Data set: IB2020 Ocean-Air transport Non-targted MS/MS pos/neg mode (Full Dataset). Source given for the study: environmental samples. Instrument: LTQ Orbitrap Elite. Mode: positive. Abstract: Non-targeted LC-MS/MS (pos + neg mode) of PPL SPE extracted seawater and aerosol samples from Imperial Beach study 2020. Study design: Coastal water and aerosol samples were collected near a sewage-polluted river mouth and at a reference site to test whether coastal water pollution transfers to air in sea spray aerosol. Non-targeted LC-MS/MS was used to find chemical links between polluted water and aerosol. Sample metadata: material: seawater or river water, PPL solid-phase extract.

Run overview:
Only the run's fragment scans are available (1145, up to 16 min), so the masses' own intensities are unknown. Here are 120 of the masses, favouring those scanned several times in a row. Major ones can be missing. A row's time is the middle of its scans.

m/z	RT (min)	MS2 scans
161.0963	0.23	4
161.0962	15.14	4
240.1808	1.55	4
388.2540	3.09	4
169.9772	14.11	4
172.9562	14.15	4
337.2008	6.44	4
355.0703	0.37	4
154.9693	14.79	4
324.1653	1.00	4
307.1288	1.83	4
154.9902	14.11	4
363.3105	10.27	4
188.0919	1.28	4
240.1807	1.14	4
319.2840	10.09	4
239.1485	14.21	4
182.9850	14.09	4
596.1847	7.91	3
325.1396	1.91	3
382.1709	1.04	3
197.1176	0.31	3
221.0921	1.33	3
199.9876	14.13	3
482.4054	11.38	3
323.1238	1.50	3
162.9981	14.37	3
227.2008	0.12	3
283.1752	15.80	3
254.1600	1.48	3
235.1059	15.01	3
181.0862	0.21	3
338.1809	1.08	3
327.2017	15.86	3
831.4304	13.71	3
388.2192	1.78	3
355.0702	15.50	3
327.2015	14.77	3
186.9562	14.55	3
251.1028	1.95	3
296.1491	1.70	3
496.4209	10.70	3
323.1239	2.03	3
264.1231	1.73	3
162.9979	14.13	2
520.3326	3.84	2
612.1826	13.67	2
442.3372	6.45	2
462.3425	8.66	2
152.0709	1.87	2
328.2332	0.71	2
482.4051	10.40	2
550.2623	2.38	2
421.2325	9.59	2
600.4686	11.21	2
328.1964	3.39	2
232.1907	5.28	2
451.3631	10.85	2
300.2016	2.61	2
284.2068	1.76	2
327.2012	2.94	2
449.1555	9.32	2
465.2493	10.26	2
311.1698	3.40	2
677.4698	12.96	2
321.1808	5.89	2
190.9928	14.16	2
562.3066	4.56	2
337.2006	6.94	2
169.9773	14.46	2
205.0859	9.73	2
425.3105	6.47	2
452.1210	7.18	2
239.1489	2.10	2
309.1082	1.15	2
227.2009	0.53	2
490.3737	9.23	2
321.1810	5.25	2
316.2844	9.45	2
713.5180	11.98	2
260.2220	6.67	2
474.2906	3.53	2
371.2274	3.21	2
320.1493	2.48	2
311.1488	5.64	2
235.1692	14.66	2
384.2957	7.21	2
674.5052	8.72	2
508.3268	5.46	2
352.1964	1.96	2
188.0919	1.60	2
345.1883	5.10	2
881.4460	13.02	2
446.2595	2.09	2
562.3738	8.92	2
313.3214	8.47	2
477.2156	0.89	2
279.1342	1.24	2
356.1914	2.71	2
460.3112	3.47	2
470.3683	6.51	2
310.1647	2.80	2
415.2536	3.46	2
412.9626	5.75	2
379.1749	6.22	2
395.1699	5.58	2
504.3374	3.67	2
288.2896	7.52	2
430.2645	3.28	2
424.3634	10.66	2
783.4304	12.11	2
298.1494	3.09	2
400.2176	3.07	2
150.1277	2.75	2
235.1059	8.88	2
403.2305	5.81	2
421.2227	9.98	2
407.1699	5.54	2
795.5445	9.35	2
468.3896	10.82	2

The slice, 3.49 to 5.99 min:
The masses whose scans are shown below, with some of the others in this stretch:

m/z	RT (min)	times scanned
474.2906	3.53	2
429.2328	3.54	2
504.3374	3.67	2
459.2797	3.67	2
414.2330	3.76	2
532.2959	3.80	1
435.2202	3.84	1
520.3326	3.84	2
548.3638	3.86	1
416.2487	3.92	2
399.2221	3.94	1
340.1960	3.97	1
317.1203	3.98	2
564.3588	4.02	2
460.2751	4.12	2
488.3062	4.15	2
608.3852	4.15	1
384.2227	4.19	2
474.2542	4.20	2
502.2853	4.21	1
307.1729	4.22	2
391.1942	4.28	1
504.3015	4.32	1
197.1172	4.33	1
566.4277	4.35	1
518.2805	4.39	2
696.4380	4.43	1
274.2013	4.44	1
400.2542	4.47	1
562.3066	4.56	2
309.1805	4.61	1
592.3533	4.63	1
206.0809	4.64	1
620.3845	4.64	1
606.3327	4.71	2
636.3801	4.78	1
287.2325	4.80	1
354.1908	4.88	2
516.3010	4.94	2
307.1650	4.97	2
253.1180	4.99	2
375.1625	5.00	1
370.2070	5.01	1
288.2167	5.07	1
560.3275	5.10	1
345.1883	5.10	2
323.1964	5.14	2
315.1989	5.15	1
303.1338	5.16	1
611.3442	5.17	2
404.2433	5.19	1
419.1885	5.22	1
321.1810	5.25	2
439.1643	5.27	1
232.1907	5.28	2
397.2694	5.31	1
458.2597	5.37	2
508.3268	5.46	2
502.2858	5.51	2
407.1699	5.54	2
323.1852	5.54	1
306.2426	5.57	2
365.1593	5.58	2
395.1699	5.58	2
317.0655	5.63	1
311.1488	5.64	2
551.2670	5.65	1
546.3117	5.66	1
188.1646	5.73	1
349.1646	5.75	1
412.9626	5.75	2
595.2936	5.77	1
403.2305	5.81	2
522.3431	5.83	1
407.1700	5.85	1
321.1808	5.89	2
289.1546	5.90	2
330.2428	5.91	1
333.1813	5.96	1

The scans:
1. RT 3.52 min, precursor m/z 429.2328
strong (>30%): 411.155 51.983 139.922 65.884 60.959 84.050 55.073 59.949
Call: Ion formula probably C18H37O11+. A better scan would help confirm this.

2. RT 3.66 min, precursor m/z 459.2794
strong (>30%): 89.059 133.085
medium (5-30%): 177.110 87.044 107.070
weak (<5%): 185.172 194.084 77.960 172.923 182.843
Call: Likely decaethylene glycol, OCCOCCOCCOCCOCCOCCOCCOCCOCCOCCO (C20H42O11, [M+H]+). A better scan would help confirm this. Confidence 0.75.
Peak formulas, by exact mass:
  87.044: C4H7O2+
  89.059: C4H9O2+ (piece *CCOCCO)
  107.070: C4H11O3+ (piece *OCCOCCO)
  133.085: C6H13O3+ (piece *CCOCCOCCO)
Possible structures for C20H42O11 [M+H]+ (probability):
  decaethylene glycol, OCCOCCOCCOCCOCCOCCOCCOCCOCCOCCO: 75%
  not listed: 25%

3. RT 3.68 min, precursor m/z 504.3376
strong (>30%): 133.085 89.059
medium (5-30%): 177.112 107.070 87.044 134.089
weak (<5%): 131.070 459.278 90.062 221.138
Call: [M+NH4]+ of C22H46O11; best candidate, uncertain: CCOCCOCCOCCOCCOCCOCCOCCOCCOCCOCCO. Confidence 0.64. Class: Organooxygen compounds.
Peak formulas, by exact mass:
  87.044: C4H7O2+
  89.059: C4H9O2+
  107.070: C4H11O3+
  133.085: C6H13O3+
  177.112: C8H17O4+
Possible structures for C22H46O11 [M+NH4]+ (probability):
  CCOCCOCCOCCOCCOCCOCCOCCOCCOCCOCCO: 64%
  OCCOCCOCCOCCOCCCCOCCOCCOCCOCCOCCO: 3%
  not listed: 33%

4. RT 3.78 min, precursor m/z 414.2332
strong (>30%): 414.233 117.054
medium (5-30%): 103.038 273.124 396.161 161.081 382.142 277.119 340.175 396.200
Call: Ion formula C17H36NO10+; adduct and structure open. A better scan would help confirm this.

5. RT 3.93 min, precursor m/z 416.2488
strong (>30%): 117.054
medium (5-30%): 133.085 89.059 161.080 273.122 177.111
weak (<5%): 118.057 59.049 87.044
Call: Likely COC(=O)COCCOCCOCCOCCOCCOCCOCCO (C17H34O10, [M+NH4]+). Confidence 0.70. Class: Carboxylic acids and derivatives.
Peak formulas, by exact mass:
  89.059: C4H9O2+ (piece *CCOCCO)
  117.054: C5H9O3+
  133.085: C6H13O3+ (piece *CCOCCOCCO)
  161.080: C7H13O4+
  177.111: C8H17O4+ (piece *CCOCCOCCOCCO)
Possible structures for C17H34O10 [M+NH4]+ (probability):
  COC(=O)COCCOCCOCCOCCOCCOCCOCCO: 70%
  O=C(O)CCOCCOCCOCCOCCOCCOCCOCCO: 4%
  not listed: 26%

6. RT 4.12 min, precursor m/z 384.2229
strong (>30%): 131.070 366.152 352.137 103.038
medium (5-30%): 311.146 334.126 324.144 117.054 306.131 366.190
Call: Small ions: 131.070 C6H11O3+, 103.038 C4H7O3+.

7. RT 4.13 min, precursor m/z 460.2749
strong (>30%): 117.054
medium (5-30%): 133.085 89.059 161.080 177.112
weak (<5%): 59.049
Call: Likely COC(=O)COCCOCCOCCOCCOCCOCCOCCOCCO (C19H38O11, [M+NH4]+). Confidence 0.73. Class: Carboxylic acids and derivatives.
Peak formulas, by exact mass:
  89.059: C4H9O2+ (piece *CCOCCO)
  117.054: C5H9O3+
  133.085: C6H13O3+ (piece *CCOCCOCCO)
  161.080: C7H13O4+
  177.112: C8H17O4+ (piece *CCOCCOCCOCCO)
Possible structures for C19H38O11 [M+NH4]+ (probability):
  COC(=O)COCCOCCOCCOCCOCCOCCOCCOCCO: 73%
  O=C(O)CCOCCOCCOCCOCCOCCOCCOCCOCCO: 5%
  not listed: 22%

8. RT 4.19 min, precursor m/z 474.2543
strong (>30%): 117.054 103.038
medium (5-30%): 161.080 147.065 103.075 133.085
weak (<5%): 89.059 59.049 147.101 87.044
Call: Likely COC(=O)COCCOCCOCCOCCOCCOCCOCCOCC(=O)O (C19H36O12, [M+NH4]+). Confidence 0.72. Class: Carboxylic acids and derivatives.
Peak formulas, by exact mass:
  103.038: C4H7O3+
  103.075: C5H11O2+
  117.054: C5H9O3+ (piece *CCOCC(=O)OC)
  133.085: C6H13O3+
  147.065: C6H11O4+
  161.080: C7H13O4+ (piece *CCOCCOCC(=O)OC)
Possible structures for C19H36O12 [M+NH4]+ (probability):
  COC(=O)COCCOCCOCCOCCOCCOCCOCCOCC(=O)O: 72%
  not listed: 28%

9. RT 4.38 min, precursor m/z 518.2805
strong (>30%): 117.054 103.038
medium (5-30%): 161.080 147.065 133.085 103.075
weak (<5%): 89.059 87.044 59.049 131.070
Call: [M+NH4]+ of C21H40O13; best candidate, uncertain: COC(=O)COCCOCCOCCOCCOCCOCCOCCOCCOCC(=O)O. Confidence 0.67.
Peak formulas, by exact mass:
  87.044: C4H7O2+
  89.059: C4H9O2+
  103.038: C4H7O3+
  103.075: C5H11O2+
  117.054: C5H9O3+
  133.085: C6H13O3+
  147.065: C6H11O4+
  161.080: C7H13O4+
Possible structures for C21H40O13 [M+NH4]+ (probability):
  COC(=O)COCCOCCOCCOCCOCCOCCOCCOCCOCC(=O)O: 67%
  not listed: 33%

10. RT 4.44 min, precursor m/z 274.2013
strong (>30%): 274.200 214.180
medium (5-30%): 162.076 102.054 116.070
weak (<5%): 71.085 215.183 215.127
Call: Ion formula C14H28NO4+; adduct and structure open. Confidence 1.00. Class: Carboxylic acids and derivatives.
Peak formulas, by exact mass:
  102.054: C4H8NO2+
  116.070: C5H10NO2+
  162.076: C6H12NO4+
  214.180: C12H24NO2+ (C2H4O2 lost)
  274.200: C14H28NO4+ (precursor)

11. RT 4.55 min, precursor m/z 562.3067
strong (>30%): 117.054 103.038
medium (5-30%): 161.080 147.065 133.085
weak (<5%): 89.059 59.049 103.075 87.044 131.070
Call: [M+NH4]+ of C23H44O14; best candidate, uncertain: COC(=O)COCCOCCOCCOCCOCCOCCOCCOCCOCCOCC(=O)O. Confidence 0.63. Class: Carboxylic acids and derivatives.
Peak formulas, by exact mass:
  59.049: C3H7O+
  89.059: C4H9O2+
  103.038: C4H7O3+
  117.054: C5H9O3+
  133.085: C6H13O3+
  147.065: C6H11O4+
  161.080: C7H13O4+
Possible structures for C23H44O14 [M+NH4]+ (probability):
  COC(=O)COCCOCCOCCOCCOCCOCCOCCOCCOCCOCC(=O)O: 63%
  not listed: 37%

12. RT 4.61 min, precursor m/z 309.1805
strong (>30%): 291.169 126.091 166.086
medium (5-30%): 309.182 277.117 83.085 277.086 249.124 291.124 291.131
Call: Ion formula C16H25N2O4+; adduct and structure open. Confidence 0.96.
Peak formulas, by exact mass:
  83.085: C6H11+
  126.091: C7H12NO+
  166.086: C9H12NO2+
  291.169: C16H23N2O3+ (H2O lost)
  309.182: C16H25N2O4+ (precursor)

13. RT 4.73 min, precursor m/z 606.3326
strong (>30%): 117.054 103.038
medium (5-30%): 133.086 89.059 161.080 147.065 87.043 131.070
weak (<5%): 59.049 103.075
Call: Likely COC(=O)COCCOCCOCCOCCOCCOCCOCCOCCOCCOCCOCC(=O)O (C25H48O15, [M+NH4]+). Confidence 0.70. Class: Carboxylic acids and derivatives.
Peak formulas, by exact mass:
  59.049: C3H7O+
  87.043: C4H7O2+
  89.059: C4H9O2+
  103.038: C4H7O3+
  103.075: C5H11O2+
  117.054: C5H9O3+ (piece *CCOCC(=O)OC)
  131.070: C6H11O3+
  133.086: C6H13O3+
  147.065: C6H11O4+
  161.080: C7H13O4+ (piece *CCOCCOCC(=O)OC)
Possible structures for C25H48O15 [M+NH4]+ (probability):
  COC(=O)COCCOCCOCCOCCOCCOCCOCCOCCOCCOCCOCC(=O)O: 70%
  not listed: 30%

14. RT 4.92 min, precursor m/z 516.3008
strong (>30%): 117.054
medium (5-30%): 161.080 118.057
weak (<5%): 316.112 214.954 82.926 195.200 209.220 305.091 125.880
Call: Ion C22H46NO12+, likely [M+NH4]+ of C22H42O12; structure open. Confidence 0.89. Class: Carboxylic acids and derivatives.
Peak formulas, by exact mass:
  117.054: C5H9O3+
  161.080: C7H13O4+
Possible structures for C22H42O12 [M+NH4]+ (probability):
  CCOC(=O)CCOCCOCCOCCOCCOCCOCCOCCOCC(=O)OC: 46%
  not listed: 54%

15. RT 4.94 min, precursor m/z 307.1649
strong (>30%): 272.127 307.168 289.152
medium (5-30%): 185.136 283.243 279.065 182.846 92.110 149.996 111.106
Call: Ion formula C16H23N2O4+; adduct and structure open. A better scan would help confirm this.

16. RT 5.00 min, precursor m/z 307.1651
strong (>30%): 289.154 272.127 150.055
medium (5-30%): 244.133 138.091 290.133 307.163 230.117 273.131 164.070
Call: Ion formula C16H23N2O4+; adduct and structure open. Confidence 0.98.
Peak formulas, by exact mass:
  138.091: C8H12NO+
  150.055: C8H8NO2+
  164.070: C9H10NO2+
  230.117: C14H16NO2+ (C2H7NO2 lost)
  244.133: C15H18NO2+ (CH5NO2 lost)
  272.127: C16H18NO3+ (H2O + NH3 lost)
  289.154: C16H21N2O3+ (H2O lost)
  307.163: C16H23N2O4+ (precursor)

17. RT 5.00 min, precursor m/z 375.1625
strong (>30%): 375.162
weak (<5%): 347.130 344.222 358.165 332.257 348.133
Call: Ion C15H28NaO9+, likely [M+Na]+ of C15H28O9; structure open. Confidence 0.91. Class: Carboxylic acids and derivatives. This ion alone may not settle the call.
Peak formulas, by exact mass:
  347.130: C13H24NaO9+ (C2H4 lost)
  375.162: C15H28NaO9+ (precursor)

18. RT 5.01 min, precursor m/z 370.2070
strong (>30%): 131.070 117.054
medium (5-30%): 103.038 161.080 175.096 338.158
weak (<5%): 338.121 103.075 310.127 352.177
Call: Appears at about the same time as scan 17, and the two masses fit one molecule, C15H28O9, as [M+Na]+ there and [M+NH4]+ here. So this ion is probably C15H32NO9+.
Peak formulas, by exact mass:
  103.038: C4H7O3+
  117.054: C5H9O3+
  131.070: C6H11O3+
  161.080: C7H13O4+
  175.096: C8H15O4+
Possible structures for C15H28O9 [M+NH4]+ (probability):
  CCOC(=O)COCCOCCOCCOCCOCC(=O)OC (in silico): 14%
  COC(=O)CCOCCOCCOCCOCCOCCC(=O)O: 3%
  not listed: 83%

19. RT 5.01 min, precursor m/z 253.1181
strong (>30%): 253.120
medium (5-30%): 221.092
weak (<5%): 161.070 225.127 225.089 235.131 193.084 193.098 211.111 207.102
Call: Tentative formulas, best first: C12H17N2O4+, score 0.76. If right, neutral C12H16N2O4, [M+H]+. Assuming C12H17N2O4+: fragment formulas: 221.092 C11H13N2O3+, 161.070 C9H9N2O+. Losses from the precursor: CH4O to 221.092.

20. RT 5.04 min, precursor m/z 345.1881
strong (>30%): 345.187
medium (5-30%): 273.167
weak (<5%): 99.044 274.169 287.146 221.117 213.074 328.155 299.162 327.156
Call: Ion C15H30NaO7+, likely [M+Na]+ of C15H30O7; structure open. Confidence 0.93.
Peak formulas, by exact mass:
  99.044: C5H7O2+
  221.117: C13H17O3+
  273.167: C12H26NaO5+ (C3H4O2 lost)
  287.146: C12H24NaO6+ (C3H6O lost)
  345.187: C15H30NaO7+ (precursor)
Possible structures for C15H30O7 [M+Na]+ (probability):
  CCCCOCCOCCOCCOCCOCCC(=O)O: 26%
  CC(O)COC(C)COC(C)COC(C)COCCC(=O)O: 7%
  CC(O)COC(C)COC(C)COC(C)COC(C)C(=O)O (in silico): 6%
  not listed: 61%

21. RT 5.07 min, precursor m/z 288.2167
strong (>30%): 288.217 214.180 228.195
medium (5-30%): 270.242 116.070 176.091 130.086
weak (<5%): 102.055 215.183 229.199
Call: Ion formula C15H30NO4+; adduct and structure open. Confidence 1.00. Class: Carboxylic acids and derivatives.
Peak formulas, by exact mass:
  102.055: C4H8NO2+
  116.070: C5H10NO2+
  130.086: C6H12NO2+
  176.091: C7H14NO4+
  214.180: C12H24NO2+ (C3H6O2 lost)
  228.195: C13H26NO2+ (C2H4O2 lost)
  288.217: C15H30NO4+ (precursor)

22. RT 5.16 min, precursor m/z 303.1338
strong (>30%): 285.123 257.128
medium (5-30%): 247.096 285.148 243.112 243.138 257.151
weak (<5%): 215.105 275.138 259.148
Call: Ion C16H19N2O4+, likely [M+H]+ of C16H18N2O4; structure open. Confidence 0.87.
Peak formulas, by exact mass:
  243.112: C14H15N2O2+ (C2H4O2 lost)
  247.096: C14H15O4+ (C2H4N2 lost)
  257.128: C15H17N2O2+ (CH2O2 lost)
  285.123: C16H17N2O3+ (H2O lost)
Possible structures for C16H18N2O4 [M+H]+ (probability):
  C=CC1=C(C)C(=CC2=C(C)C(CCC(=O)O)C(=O)N2)NC1=O: 8%
  CCC1=C(C)C(=O)NC1=CC1=NC(=O)C(CCC(=O)O)=C1C (in silico): 3%
  not listed: 89%

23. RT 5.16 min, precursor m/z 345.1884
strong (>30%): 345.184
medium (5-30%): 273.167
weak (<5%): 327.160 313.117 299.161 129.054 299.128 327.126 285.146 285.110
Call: Probably not a sample metabolite as such: calcium adduct ion, CaC15H33N2O2S+. Confidence 0.61.

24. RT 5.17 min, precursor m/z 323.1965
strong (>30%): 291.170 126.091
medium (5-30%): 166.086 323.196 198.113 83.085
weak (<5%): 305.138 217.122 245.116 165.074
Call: Ion formula C17H27N2O4+; adduct and structure open. A better scan would help confirm this. Confidence 0.94.
Peak formulas, by exact mass:
  83.085: C6H11+
  126.091: C7H12NO+
  166.086: C9H12NO2+
  198.113: C10H16NO3+
  291.170: C16H23N2O3+ (CH4O lost)
  323.196: C17H27N2O4+ (precursor)

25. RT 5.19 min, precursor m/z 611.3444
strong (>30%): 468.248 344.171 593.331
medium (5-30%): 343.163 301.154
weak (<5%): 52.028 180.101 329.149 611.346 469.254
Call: Ion C33H47N4O7+, likely [M+H]+ of C33H46N4O7; structure open. Confidence 0.91. Class: Tetrapyrroles and derivatives.
Peak formulas, by exact mass:
  180.101: C10H14NO2+
  301.154: C17H21N2O3+
  329.149: C18H21N2O4+
  344.171: C19H24N2O4+•
  468.248: C26H34N3O5+
  593.331: C33H45N4O6+ (H2O lost)
  611.346: C33H47N4O7+ (precursor)
Possible structures for C33H46N4O7 [M+H]+ (probability):
  CCC1C(C=C2NC(Cc3[nH]c(CC4NC(=O)C(C(C)O)=C4C)c(C)c3CCC(=O)O)=C(CCC(=O)O)C2C)NC(=O)C1C: 5%
  CC=C1C(O)NC(Cc2[nH]c(C=c3[nH]c(=C(O)C4NC(=O)C(C)C4CC)c(C)c3CCC(=O)O)c(CCC(=O)O)c2C)C1C: 5%
  not listed: 90%

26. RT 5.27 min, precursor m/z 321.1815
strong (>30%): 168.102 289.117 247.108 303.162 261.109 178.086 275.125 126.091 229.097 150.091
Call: Small ions: 168.102 C9H14NO2+, 150.091 C9H12NO+, 126.091 C7H12NO+.

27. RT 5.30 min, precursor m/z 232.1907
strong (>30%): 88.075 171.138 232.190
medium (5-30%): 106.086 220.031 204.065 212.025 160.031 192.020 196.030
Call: Ion C12H26NO3+, likely [M+H]+ of C12H25NO3; structure open. A better scan would help confirm this. Confidence 0.88.
Peak formulas, by exact mass:
  88.075: C4H10NO+
  106.086: C4H12NO2+
  171.138: C10H19O2+ (C2H7NO lost)
  232.190: C12H26NO3+ (precursor)
Possible structures for C12H25NO3 [M+H]+ (probability):
  N,N-bis(2-hydroxyethyl)octanamide, CCCCCCCC(=O)N(CCO)CCO: 35%
  not listed: 65%

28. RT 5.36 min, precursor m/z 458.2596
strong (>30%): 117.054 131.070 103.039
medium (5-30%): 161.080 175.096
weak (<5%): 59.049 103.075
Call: Ion C19H40NO11+, likely [M+NH4]+ of C19H36O11; structure open. Confidence 0.99.
Peak formulas, by exact mass:
  103.039: C4H7O3+
  117.054: C5H9O3+
  131.070: C6H11O3+
  161.080: C7H13O4+
  175.096: C8H15O4+
Possible structures for C19H36O11 [M+NH4]+ (probability):
  CCOC(=O)COCCOCCOCCOCCOCCOCCOCC(=O)OC (in silico): 17%
  not listed: 83%

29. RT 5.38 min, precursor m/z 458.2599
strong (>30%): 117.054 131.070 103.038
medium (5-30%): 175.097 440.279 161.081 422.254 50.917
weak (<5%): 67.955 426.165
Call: Ion C19H40NO11+, likely [M+NH4]+ of C19H36O11; structure open. Confidence 0.90. Class: Carboxylic acids and derivatives. A better scan would help confirm this.
Peak formulas, by exact mass:
  103.038: C4H7O3+
  117.054: C5H9O3+
  131.070: C6H11O3+
  161.081: C7H13O4+
  175.097: C8H15O4+
Possible structures (probability):
  NOCCOCCOCCOCCOCCOCCOCCOCCOCCC(=O)O as [M+H]+: 10%
  COC(=O)CCOCCOCCOCCOCCOCCOCCOCC(=O)OC as [M+NH4]+: 4%
  not listed: 86%

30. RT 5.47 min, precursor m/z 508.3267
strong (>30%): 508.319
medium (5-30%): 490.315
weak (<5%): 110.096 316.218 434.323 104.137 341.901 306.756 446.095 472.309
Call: Tentative formulas, best first: C28H46NO7+, score 0.76. If right, neutral C28H45NO7, [M+H]+. Assuming C28H46NO7+: assigned ions: 490.315 C28H44NO6+, 110.096 C7H12N+. Losses from the precursor: H2O to 490.315.

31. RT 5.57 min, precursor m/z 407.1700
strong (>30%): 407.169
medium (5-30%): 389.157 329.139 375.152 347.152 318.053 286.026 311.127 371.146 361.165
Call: Ion formula C21H27O8+; adduct and structure open.

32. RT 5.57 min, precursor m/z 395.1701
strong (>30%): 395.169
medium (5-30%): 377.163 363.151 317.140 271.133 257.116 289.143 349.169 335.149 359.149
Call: Ion formula C20H27O8+; adduct and structure open. A better scan would help confirm this.

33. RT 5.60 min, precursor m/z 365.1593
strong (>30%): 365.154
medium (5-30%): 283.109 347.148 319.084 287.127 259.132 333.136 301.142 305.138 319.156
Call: Losses from the precursor: H2O to 347.148, CH2O2 + H2O to 301.142.

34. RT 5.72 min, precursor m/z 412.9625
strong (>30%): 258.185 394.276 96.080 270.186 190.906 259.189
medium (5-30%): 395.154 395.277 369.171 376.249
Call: Reads as inorganic or metal-containing ion. A better scan would help confirm this. Confidence 0.78.

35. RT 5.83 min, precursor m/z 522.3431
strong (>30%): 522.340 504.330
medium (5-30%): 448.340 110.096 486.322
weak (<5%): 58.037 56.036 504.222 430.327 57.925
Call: Ion C29H48NO7+, likely [M+H]+ of C29H47NO7; structure open. A better scan would help confirm this. Confidence 0.79.
Peak formulas, by exact mass:
  110.096: C7H12N+
  448.340: C27H46NO4+ (C2H2O3 lost)
  504.330: C29H46NO6+ (H2O lost)
  522.340: C29H48NO7+ (precursor)

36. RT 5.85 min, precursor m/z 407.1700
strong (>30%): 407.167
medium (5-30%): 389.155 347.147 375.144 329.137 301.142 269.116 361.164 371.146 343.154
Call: Ion C21H27O8+, likely [M+H]+ of C21H26O8; structure open. Confidence 0.85.
Peak formulas, by exact mass:
  269.116: C17H17O3+
  301.142: C18H21O4+
  329.137: C19H21O5+ (C2H6O3 lost)
  347.147: C19H23O6+ (C2H4O2 lost)
  361.164: C20H25O6+ (CH2O2 lost)
  407.167: C21H27O8+ (precursor)

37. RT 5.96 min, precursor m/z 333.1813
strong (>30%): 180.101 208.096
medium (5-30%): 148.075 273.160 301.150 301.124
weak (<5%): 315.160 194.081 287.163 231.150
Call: Ion C18H25N2O4+, likely [M+H]+ of C18H24N2O4; structure open. Confidence 0.95.
Peak formulas, by exact mass:
  148.075: C9H10NO+
  180.101: C10H14NO2+
  208.096: C11H14NO3+
  273.160: C16H21N2O2+ (C2H4O2 lost)

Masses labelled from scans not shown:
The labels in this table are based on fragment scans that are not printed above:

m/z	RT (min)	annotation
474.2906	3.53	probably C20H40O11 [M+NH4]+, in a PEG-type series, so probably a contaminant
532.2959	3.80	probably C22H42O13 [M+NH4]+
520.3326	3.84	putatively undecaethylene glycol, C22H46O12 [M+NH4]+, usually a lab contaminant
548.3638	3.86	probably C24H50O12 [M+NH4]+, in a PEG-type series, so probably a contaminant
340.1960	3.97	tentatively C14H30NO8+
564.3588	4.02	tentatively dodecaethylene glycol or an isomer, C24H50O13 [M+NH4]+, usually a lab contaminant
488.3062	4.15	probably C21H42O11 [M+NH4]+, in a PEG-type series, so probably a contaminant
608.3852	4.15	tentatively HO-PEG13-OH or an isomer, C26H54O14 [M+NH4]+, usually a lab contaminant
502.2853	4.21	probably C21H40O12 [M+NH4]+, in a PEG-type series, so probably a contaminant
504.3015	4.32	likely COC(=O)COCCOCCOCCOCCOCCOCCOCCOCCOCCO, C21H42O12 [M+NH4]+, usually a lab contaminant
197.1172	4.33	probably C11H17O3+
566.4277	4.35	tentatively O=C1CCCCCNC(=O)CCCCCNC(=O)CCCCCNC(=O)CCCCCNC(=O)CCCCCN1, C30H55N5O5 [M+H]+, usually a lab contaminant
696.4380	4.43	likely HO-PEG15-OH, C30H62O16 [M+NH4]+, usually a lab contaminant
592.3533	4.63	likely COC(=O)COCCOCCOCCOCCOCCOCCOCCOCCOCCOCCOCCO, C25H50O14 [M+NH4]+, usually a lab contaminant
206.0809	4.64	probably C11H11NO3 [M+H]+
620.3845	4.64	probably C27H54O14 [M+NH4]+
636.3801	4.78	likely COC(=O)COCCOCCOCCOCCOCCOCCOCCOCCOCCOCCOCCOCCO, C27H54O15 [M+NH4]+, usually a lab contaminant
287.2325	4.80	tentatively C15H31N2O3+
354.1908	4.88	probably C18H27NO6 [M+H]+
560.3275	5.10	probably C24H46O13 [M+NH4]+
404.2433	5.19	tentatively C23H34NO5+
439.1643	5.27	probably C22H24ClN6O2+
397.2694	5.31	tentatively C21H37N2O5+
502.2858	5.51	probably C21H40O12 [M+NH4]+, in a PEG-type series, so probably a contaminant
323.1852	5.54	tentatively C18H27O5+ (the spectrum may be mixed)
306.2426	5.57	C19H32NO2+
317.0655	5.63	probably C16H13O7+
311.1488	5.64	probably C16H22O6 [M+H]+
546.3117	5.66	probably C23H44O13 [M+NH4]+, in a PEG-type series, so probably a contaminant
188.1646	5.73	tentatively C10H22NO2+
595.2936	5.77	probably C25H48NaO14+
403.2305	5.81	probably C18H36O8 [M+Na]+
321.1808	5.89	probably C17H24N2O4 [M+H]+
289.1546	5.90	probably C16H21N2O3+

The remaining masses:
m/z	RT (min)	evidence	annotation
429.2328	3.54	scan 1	tentatively C18H37O11+
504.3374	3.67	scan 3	tentatively CCOCCOCCOCCOCCOCCOCCOCCOCCOCCOCCO, C22H46O11 [M+NH4]+, usually a lab contaminant
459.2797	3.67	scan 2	likely decaethylene glycol, C20H42O11 [M+H]+, usually a lab contaminant
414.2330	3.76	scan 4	probably C17H36NO10+, in a PEG-type series, so probably a contaminant
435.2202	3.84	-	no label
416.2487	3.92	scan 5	likely COC(=O)COCCOCCOCCOCCOCCOCCOCCO, C17H34O10 [M+NH4]+, usually a lab contaminant
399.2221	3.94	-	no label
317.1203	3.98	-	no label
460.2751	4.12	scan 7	likely COC(=O)COCCOCCOCCOCCOCCOCCOCCOCCO, C19H38O11 [M+NH4]+, usually a lab contaminant
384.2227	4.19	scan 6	no label
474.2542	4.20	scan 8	likely COC(=O)COCCOCCOCCOCCOCCOCCOCCOCC(=O)O, C19H36O12 [M+NH4]+, usually a lab contaminant
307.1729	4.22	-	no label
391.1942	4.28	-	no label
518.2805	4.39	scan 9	tentatively COC(=O)COCCOCCOCCOCCOCCOCCOCCOCCOCC(=O)O, C21H40O13 [M+NH4]+, usually a lab contaminant
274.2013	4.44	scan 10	C14H28NO4+
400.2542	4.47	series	likely an ethoxylated polymer, one of a series with steps of C2H4O
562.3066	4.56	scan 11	tentatively COC(=O)COCCOCCOCCOCCOCCOCCOCCOCCOCCOCC(=O)O, C23H44O14 [M+NH4]+, usually a lab contaminant
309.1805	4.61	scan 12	C16H25N2O4+
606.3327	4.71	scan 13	likely COC(=O)COCCOCCOCCOCCOCCOCCOCCOCCOCCOCCOCC(=O)O, C25H48O15 [M+NH4]+, usually a lab contaminant
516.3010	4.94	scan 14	probably C22H42O12 [M+NH4]+
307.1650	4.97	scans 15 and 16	probably C16H23N2O4+
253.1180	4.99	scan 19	no label
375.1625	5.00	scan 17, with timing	probably [M+Na]+ of the molecule that gives 370.2070 (C15H28O9), in a PEG-type series, so probably a contaminant
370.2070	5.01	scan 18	probably C15H28O9 [M+NH4]+, in a PEG-type series, so probably a contaminant
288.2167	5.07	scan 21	C15H30NO4+
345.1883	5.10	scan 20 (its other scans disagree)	probably C15H30O7 [M+Na]+
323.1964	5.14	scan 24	probably C17H27N2O4+
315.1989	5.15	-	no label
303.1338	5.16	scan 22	probably C16H18N2O4 [M+H]+
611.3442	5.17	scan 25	probably C33H46N4O7 [M+H]+
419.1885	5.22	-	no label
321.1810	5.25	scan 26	no label
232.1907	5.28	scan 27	probably C12H25NO3 [M+H]+
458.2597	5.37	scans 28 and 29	probably C19H36O11 [M+NH4]+, in a PEG-type series, so probably a contaminant
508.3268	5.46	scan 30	no label
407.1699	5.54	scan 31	probably C21H27O8+
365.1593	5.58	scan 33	no label
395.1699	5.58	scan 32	probably C20H27O8+
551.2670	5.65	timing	probably [M+Na]+ of the molecule that gives 546.3117 (C23H44O13), in a PEG-type series, so probably a contaminant
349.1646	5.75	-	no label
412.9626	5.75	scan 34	probably an inorganic or metal-containing ion
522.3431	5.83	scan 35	probably C29H47NO7 [M+H]+
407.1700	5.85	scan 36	probably C21H26O8 [M+H]+
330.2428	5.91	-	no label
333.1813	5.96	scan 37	probably C18H24N2O4 [M+H]+

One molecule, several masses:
- At 5.01 min, 2 masses probably come from one molecule, C15H28O9, in a PEG-type series, so probably a contaminant: 370.2070 [M+NH4]+ and 375.1625 [M+Na]+.
- At 5.66 min, 2 masses probably come from one molecule, C23H44O13, in a PEG-type series, so probably a contaminant: 546.3117 [M+NH4]+ and 551.2670 [M+Na]+.